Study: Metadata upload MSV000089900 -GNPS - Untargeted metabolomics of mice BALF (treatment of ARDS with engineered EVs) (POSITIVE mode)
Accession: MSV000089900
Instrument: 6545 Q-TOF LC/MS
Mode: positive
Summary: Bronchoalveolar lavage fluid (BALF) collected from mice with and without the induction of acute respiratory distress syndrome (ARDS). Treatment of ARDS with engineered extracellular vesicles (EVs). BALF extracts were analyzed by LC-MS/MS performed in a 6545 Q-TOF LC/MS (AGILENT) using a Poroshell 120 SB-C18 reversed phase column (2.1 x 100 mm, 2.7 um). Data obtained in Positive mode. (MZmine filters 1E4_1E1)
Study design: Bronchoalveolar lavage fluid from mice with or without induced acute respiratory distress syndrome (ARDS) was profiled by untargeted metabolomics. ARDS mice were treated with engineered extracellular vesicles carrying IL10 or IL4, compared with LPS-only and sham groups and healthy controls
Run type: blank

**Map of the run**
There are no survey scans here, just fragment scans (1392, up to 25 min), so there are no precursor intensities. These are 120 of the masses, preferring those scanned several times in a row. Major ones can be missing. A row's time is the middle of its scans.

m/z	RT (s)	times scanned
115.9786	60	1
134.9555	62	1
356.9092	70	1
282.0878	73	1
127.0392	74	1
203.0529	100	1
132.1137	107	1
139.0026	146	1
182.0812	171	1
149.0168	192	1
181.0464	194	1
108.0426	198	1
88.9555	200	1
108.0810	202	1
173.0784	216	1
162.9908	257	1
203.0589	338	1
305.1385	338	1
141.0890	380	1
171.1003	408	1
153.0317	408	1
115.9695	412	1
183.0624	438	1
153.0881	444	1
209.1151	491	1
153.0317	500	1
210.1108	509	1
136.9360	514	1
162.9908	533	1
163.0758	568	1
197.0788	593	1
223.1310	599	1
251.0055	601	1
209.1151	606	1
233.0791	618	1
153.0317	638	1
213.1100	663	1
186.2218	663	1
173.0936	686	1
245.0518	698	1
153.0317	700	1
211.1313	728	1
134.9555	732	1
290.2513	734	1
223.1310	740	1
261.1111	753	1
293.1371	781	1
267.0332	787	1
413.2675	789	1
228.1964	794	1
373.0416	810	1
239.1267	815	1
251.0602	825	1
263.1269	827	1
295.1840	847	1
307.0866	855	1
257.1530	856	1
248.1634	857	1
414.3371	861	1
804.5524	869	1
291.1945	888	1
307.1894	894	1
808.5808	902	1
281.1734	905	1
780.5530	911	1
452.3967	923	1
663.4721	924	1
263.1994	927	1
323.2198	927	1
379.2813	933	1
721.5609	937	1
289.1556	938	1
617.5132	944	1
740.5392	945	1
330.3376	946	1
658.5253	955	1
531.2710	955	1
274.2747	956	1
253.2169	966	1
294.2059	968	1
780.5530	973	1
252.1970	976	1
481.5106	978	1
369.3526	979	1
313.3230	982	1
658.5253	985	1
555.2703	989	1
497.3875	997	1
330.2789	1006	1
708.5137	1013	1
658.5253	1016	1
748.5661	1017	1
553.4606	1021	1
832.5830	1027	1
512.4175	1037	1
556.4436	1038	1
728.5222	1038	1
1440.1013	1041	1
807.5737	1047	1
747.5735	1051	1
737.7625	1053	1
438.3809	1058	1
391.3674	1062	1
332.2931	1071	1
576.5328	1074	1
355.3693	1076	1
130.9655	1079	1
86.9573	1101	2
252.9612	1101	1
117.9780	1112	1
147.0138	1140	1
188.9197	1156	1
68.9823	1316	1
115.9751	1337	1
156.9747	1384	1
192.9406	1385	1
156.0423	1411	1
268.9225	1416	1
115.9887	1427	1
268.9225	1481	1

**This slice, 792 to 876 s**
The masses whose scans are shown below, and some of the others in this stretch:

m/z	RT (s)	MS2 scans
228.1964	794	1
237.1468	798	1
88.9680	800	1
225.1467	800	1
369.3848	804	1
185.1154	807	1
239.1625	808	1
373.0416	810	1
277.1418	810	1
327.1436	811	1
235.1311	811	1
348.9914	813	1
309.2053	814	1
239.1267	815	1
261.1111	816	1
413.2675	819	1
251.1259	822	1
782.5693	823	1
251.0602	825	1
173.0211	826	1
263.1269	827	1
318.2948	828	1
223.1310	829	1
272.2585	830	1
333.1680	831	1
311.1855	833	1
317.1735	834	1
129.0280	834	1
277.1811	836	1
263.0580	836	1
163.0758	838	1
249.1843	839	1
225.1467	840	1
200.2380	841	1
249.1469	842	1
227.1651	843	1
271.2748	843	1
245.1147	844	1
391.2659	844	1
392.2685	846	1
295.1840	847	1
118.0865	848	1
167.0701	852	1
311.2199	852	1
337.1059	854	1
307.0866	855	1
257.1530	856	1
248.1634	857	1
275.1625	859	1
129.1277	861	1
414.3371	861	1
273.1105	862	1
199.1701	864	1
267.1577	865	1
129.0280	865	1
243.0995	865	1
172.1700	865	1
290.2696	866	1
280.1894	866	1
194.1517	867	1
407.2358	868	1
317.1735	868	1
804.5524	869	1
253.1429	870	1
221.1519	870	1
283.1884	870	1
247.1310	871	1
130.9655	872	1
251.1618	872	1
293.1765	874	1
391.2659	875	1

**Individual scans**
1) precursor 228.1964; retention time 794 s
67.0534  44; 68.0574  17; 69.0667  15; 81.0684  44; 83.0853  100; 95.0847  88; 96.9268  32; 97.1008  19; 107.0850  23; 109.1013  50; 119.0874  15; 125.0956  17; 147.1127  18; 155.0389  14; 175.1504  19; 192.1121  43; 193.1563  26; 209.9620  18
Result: Ion formula C13H26NO2+; adduct and structure open.
Peak formulas, by exact mass:
- m/z 67.0534 C5H7+
- m/z 81.0684 C6H9+
- m/z 83.0853 C6H11+
- m/z 95.0847 C7H11+
- m/z 97.1008 C7H13+
- m/z 107.0850 C8H11+
- m/z 109.1013 C8H13+
- m/z 119.0874 C9H11+
- m/z 125.0956 C8H13O+

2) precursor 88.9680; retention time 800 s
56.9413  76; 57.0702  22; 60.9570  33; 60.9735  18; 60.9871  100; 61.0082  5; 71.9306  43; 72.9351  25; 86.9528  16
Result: Reads as inorganic or metal-containing ion.

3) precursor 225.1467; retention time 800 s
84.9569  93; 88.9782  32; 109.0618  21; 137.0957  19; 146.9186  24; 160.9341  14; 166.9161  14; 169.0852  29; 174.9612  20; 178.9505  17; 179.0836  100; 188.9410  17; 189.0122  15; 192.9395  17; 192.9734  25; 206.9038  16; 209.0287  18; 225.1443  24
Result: Losses from the precursor: C4H8 to 169.0852. Formula: undetermined. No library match.

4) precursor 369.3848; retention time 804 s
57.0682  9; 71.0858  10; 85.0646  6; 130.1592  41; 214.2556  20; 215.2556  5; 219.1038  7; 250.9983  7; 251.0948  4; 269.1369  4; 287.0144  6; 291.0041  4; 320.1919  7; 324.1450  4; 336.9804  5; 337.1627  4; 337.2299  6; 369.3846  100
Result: Tentative composition C23H49N2O+.

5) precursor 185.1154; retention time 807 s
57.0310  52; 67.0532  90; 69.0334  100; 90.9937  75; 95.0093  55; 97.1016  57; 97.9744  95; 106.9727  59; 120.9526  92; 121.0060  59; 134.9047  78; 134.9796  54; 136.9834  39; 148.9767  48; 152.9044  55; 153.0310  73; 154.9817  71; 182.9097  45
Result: Formula: undetermined. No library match.

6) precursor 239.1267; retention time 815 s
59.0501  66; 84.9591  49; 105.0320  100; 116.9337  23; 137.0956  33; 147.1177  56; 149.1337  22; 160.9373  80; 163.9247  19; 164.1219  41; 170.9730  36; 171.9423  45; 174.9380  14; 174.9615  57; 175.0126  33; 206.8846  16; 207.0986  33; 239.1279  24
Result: Losses from the precursor: CH4O to 207.0986. Formula: undetermined. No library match.

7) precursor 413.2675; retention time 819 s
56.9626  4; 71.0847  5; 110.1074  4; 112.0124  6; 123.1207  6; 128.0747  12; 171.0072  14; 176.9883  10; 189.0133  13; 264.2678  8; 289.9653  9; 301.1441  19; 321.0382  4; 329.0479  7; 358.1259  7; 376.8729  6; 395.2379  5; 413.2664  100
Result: Tentative composition C24H38NaO4+.

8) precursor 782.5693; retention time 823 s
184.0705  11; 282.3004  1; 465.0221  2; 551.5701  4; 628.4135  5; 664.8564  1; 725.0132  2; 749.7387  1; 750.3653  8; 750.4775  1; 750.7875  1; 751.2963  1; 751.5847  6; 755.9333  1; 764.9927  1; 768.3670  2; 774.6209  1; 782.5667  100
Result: Tentative composition C44H81NO8P+.

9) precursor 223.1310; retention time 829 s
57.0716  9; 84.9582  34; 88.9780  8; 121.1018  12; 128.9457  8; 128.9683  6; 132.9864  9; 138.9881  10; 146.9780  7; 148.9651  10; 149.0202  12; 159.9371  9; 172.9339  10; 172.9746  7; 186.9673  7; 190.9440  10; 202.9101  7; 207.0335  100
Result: Formula: undetermined. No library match.

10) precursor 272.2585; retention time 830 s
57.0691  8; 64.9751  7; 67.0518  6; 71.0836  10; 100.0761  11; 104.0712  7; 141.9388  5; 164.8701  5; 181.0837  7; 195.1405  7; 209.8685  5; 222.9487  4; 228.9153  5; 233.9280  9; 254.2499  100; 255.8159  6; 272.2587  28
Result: Ion C16H34NO2+, likely [M+H]+ of C16H33NO2; structure open.
Peak formulas, by exact mass:
- m/z 57.0691 C4H9+
- m/z 100.0761 C5H10NO+
- m/z 104.0712 C4H10NO2+
- m/z 254.2499 C16H32NO+ loss of H2O
- m/z 272.2587 C16H34NO2+ precursor

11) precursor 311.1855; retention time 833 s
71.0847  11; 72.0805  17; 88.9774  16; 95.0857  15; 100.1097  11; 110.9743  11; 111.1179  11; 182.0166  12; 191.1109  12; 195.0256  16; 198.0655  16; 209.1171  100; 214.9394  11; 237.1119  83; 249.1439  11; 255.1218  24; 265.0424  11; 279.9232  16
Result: Tentative composition C17H27O5+.
Peak formulas, by exact mass:
- m/z 71.0847 C5H11+
- m/z 95.0857 C7H11+
- m/z 111.1179 C8H15+
- m/z 209.1171 C12H17O3+
- m/z 237.1119 C13H17O4+ loss of C4H10O
- m/z 255.1218 C13H19O5+ loss of C4H8

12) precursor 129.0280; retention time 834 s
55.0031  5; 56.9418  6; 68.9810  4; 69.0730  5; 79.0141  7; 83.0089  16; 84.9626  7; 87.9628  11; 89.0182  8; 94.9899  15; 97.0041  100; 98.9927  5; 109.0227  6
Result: Reads as inorganic or metal-containing ion. A better scan would help confirm this.

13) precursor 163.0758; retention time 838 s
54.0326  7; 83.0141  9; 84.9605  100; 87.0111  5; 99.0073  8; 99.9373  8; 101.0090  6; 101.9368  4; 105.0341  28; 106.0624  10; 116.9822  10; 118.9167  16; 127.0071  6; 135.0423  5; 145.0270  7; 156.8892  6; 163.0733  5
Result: Formula: undetermined. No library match.

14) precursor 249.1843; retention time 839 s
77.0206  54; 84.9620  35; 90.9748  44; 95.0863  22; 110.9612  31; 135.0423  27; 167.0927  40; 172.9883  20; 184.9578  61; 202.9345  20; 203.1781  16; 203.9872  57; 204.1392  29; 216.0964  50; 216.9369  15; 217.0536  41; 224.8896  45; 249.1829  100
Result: Losses from the precursor: CH2O2 to 203.1781. Formula: undetermined. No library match.

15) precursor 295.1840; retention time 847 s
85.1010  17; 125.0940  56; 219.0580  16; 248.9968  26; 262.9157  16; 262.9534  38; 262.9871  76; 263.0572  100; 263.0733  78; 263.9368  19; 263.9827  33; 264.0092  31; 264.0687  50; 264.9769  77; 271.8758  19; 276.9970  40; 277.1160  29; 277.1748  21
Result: Losses from the precursor: H2O to 277.1748. Formula: undetermined. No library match.

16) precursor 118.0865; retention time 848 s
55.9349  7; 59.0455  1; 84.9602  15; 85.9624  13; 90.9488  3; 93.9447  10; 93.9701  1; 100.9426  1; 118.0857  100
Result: Tentative composition C5H12NO2+.

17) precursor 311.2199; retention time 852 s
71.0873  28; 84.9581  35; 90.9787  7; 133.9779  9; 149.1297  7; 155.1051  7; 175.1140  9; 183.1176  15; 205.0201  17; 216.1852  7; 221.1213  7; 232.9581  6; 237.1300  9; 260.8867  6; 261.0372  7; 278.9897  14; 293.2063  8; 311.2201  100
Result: Losses from the precursor: H2O to 293.2063. Formula: undetermined. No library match.

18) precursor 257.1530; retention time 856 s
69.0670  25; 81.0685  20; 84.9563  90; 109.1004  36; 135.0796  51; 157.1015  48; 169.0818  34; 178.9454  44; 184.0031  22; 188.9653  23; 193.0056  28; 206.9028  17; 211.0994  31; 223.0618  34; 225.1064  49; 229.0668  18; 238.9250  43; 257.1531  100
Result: Tentative composition C17H21O2+. A better scan would help confirm this. Some main peaks are unassigned, so the spectrum may be mixed.

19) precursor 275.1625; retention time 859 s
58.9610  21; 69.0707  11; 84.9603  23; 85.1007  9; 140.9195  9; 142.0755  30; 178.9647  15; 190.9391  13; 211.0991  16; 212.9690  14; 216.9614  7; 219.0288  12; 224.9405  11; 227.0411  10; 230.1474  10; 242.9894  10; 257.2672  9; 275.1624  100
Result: Formula: undetermined. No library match.

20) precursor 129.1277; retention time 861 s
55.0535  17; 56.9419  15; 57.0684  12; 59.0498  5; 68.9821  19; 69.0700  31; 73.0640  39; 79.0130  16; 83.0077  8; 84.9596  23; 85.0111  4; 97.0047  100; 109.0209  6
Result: Ion C8H17O+, likely [M+H]+ of C8H16O; structure open. Some main peaks are unassigned, so the spectrum may be mixed.

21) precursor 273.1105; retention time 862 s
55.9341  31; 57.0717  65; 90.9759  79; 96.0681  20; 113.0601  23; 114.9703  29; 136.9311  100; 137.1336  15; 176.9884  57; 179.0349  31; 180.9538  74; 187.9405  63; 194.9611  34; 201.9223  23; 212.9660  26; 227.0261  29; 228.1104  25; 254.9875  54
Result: Formula: undetermined. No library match.

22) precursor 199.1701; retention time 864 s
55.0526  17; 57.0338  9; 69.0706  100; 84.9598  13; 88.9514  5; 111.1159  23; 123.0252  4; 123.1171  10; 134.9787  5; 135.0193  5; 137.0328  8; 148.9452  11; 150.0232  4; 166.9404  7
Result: Ion C12H23O2+, likely [M+H]+ of C12H22O2; structure open.
Peak formulas, by exact mass:
- m/z 55.0526 C4H7+
- m/z 57.0338 C3H5O+
- m/z 69.0706 C5H9+
- m/z 111.1159 C8H15+ loss of C4H8O2
- m/z 123.1171 C9H15+ loss of C3H8O2
Chance of each structure for C12H22O2 [M+H]+:
- 5-Dodecanolide, CCCCCCCC1CCCC(=O)O1 (16%)
- 1-Octen-3-yl butyrate, C=CC(CCCCC)OC(=O)CCC (4%)
- not listed (80%)

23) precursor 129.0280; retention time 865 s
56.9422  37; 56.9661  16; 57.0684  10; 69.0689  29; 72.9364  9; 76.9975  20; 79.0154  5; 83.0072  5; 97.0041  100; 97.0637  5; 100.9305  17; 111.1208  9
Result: Reads as inorganic or metal-containing ion. A better scan would help confirm this.

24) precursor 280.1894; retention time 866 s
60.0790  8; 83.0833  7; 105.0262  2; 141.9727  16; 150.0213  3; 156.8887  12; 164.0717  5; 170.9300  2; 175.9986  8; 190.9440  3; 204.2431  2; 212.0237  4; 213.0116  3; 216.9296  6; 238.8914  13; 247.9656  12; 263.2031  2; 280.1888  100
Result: Ion formula C14H27NNaO3+; adduct and structure open. This ion alone may not settle the call.

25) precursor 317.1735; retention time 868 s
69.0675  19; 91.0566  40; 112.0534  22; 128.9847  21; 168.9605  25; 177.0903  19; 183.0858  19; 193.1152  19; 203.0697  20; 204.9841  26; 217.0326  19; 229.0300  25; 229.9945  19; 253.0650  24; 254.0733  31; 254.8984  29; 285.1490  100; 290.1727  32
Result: Losses from the precursor: CH4O to 285.1490. Formula: undetermined. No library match.

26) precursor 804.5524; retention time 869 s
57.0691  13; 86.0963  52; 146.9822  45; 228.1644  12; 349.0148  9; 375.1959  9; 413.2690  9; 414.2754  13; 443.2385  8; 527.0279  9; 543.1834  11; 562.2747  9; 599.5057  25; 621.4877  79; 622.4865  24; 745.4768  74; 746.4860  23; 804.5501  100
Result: Ion C44H80NNaO8P+, likely [M+Na]+ of C44H80NO8P; structure open.
Peak formulas, by exact mass:
- m/z 57.0691 C4H9+
- m/z 86.0963 C5H12N+
- m/z 146.9822 C2H5NaO4P+
- m/z 745.4768 C41H71NaO8P+ loss of C3H9N
- m/z 804.5501 C44H80NNaO8P+ precursor

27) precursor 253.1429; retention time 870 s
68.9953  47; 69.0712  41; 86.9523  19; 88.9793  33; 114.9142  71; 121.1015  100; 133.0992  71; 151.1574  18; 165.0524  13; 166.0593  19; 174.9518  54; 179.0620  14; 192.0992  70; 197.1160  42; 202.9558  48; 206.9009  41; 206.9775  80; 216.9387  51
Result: Losses from the precursor: C5H8O4 to 121.1015. Formula: undetermined. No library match.

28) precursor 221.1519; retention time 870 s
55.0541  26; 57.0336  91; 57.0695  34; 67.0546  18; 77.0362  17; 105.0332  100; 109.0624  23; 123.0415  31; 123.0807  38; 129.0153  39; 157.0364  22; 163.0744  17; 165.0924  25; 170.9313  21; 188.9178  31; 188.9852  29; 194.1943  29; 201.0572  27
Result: Tentative composition C12H22NaO2+. This ion alone may not settle the call.

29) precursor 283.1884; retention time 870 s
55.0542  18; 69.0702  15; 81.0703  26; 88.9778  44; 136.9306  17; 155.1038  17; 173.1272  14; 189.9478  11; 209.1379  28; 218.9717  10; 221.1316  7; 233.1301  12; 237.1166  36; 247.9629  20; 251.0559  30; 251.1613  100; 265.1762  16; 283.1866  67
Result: Losses from the precursor: H2O to 265.1762, CH4O to 251.1613. Formula: undetermined. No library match.

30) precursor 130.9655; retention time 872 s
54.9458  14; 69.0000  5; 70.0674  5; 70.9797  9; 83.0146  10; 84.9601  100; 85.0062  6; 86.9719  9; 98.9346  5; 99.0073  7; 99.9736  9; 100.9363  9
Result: Reads as inorganic or metal-containing ion.

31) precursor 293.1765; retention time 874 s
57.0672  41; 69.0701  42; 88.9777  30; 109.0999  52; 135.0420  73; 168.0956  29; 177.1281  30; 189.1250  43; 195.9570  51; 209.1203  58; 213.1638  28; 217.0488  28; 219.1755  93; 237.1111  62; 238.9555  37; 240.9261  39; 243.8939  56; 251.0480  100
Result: Losses from the precursor: C4H8 to 237.1111, C2H2O3 to 219.1755. Formula: undetermined. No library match.

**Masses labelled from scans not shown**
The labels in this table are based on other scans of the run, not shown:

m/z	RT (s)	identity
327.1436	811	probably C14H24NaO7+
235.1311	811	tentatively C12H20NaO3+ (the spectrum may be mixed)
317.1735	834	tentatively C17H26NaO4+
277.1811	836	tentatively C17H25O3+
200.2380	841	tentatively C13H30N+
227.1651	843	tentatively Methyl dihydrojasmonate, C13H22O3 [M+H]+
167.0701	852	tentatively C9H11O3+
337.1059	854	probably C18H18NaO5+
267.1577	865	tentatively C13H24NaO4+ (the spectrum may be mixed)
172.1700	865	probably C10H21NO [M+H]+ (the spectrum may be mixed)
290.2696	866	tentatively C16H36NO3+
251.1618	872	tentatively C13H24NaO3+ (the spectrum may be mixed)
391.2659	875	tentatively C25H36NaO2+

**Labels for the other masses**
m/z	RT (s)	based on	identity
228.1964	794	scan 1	C13H26NO2+
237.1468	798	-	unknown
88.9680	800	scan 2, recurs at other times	probably an inorganic or metal-containing ion (perhaps background, or a peak's tail)
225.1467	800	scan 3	unknown
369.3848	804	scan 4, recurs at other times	tentatively C23H49N2O+ (perhaps background, or a peak's tail)
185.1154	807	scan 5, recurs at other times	unknown (perhaps background, or a peak's tail)
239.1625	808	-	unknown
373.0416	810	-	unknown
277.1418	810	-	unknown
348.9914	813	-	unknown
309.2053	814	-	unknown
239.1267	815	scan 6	unknown
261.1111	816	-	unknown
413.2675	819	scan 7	tentatively C24H38NaO4+
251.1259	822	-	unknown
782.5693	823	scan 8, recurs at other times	tentatively C44H81NO8P+ (perhaps background, or a peak's tail)
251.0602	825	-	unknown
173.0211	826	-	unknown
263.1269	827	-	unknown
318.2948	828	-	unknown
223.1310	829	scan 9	unknown
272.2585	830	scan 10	probably C16H33NO2 [M+H]+
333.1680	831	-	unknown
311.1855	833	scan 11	tentatively C17H27O5+
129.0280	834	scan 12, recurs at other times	probably an inorganic or metal-containing ion (perhaps background, or a peak's tail)
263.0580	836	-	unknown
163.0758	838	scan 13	unknown
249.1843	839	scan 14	unknown
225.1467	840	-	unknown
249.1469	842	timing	probably [M+Na]+ of the molecule that gives 227.1651 (tentatively Methyl dihydrojasmonate)
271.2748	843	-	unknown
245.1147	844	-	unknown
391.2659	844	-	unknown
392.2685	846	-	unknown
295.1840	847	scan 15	unknown
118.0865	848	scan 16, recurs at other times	tentatively C5H12NO2+ (perhaps background, or a peak's tail)
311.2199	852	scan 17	unknown
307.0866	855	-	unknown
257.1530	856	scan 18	tentatively C17H21O2+ (the spectrum may be mixed)
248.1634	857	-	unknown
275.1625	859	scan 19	unknown
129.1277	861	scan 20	probably C8H16O [M+H]+ (the spectrum may be mixed)
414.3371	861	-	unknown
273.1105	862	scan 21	unknown
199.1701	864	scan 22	probably C12H22O2 [M+H]+
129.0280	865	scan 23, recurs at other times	probably an inorganic or metal-containing ion (perhaps background, or a peak's tail)
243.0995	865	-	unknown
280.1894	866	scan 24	probably C14H27NNaO3+
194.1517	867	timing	probably [M+Na]+ of the molecule that gives 172.1700 (C10H21NO)
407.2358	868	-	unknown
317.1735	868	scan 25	unknown
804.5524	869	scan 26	probably C44H80NO8P [M+Na]+
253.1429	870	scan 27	unknown
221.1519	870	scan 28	tentatively C12H22NaO2+
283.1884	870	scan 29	unknown
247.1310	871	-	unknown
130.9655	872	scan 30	probably an inorganic or metal-containing ion
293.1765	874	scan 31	unknown

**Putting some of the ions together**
- At 843 s, 2 masses probably come from one molecule, tentatively Methyl dihydrojasmonate (C13H22O3): 227.1651 [M+H]+ and 249.1469 [M+Na]+.
- At 865 s, 2 masses probably come from one molecule, C10H21NO: 172.1700 [M+H]+ and 194.1517 [M+Na]+.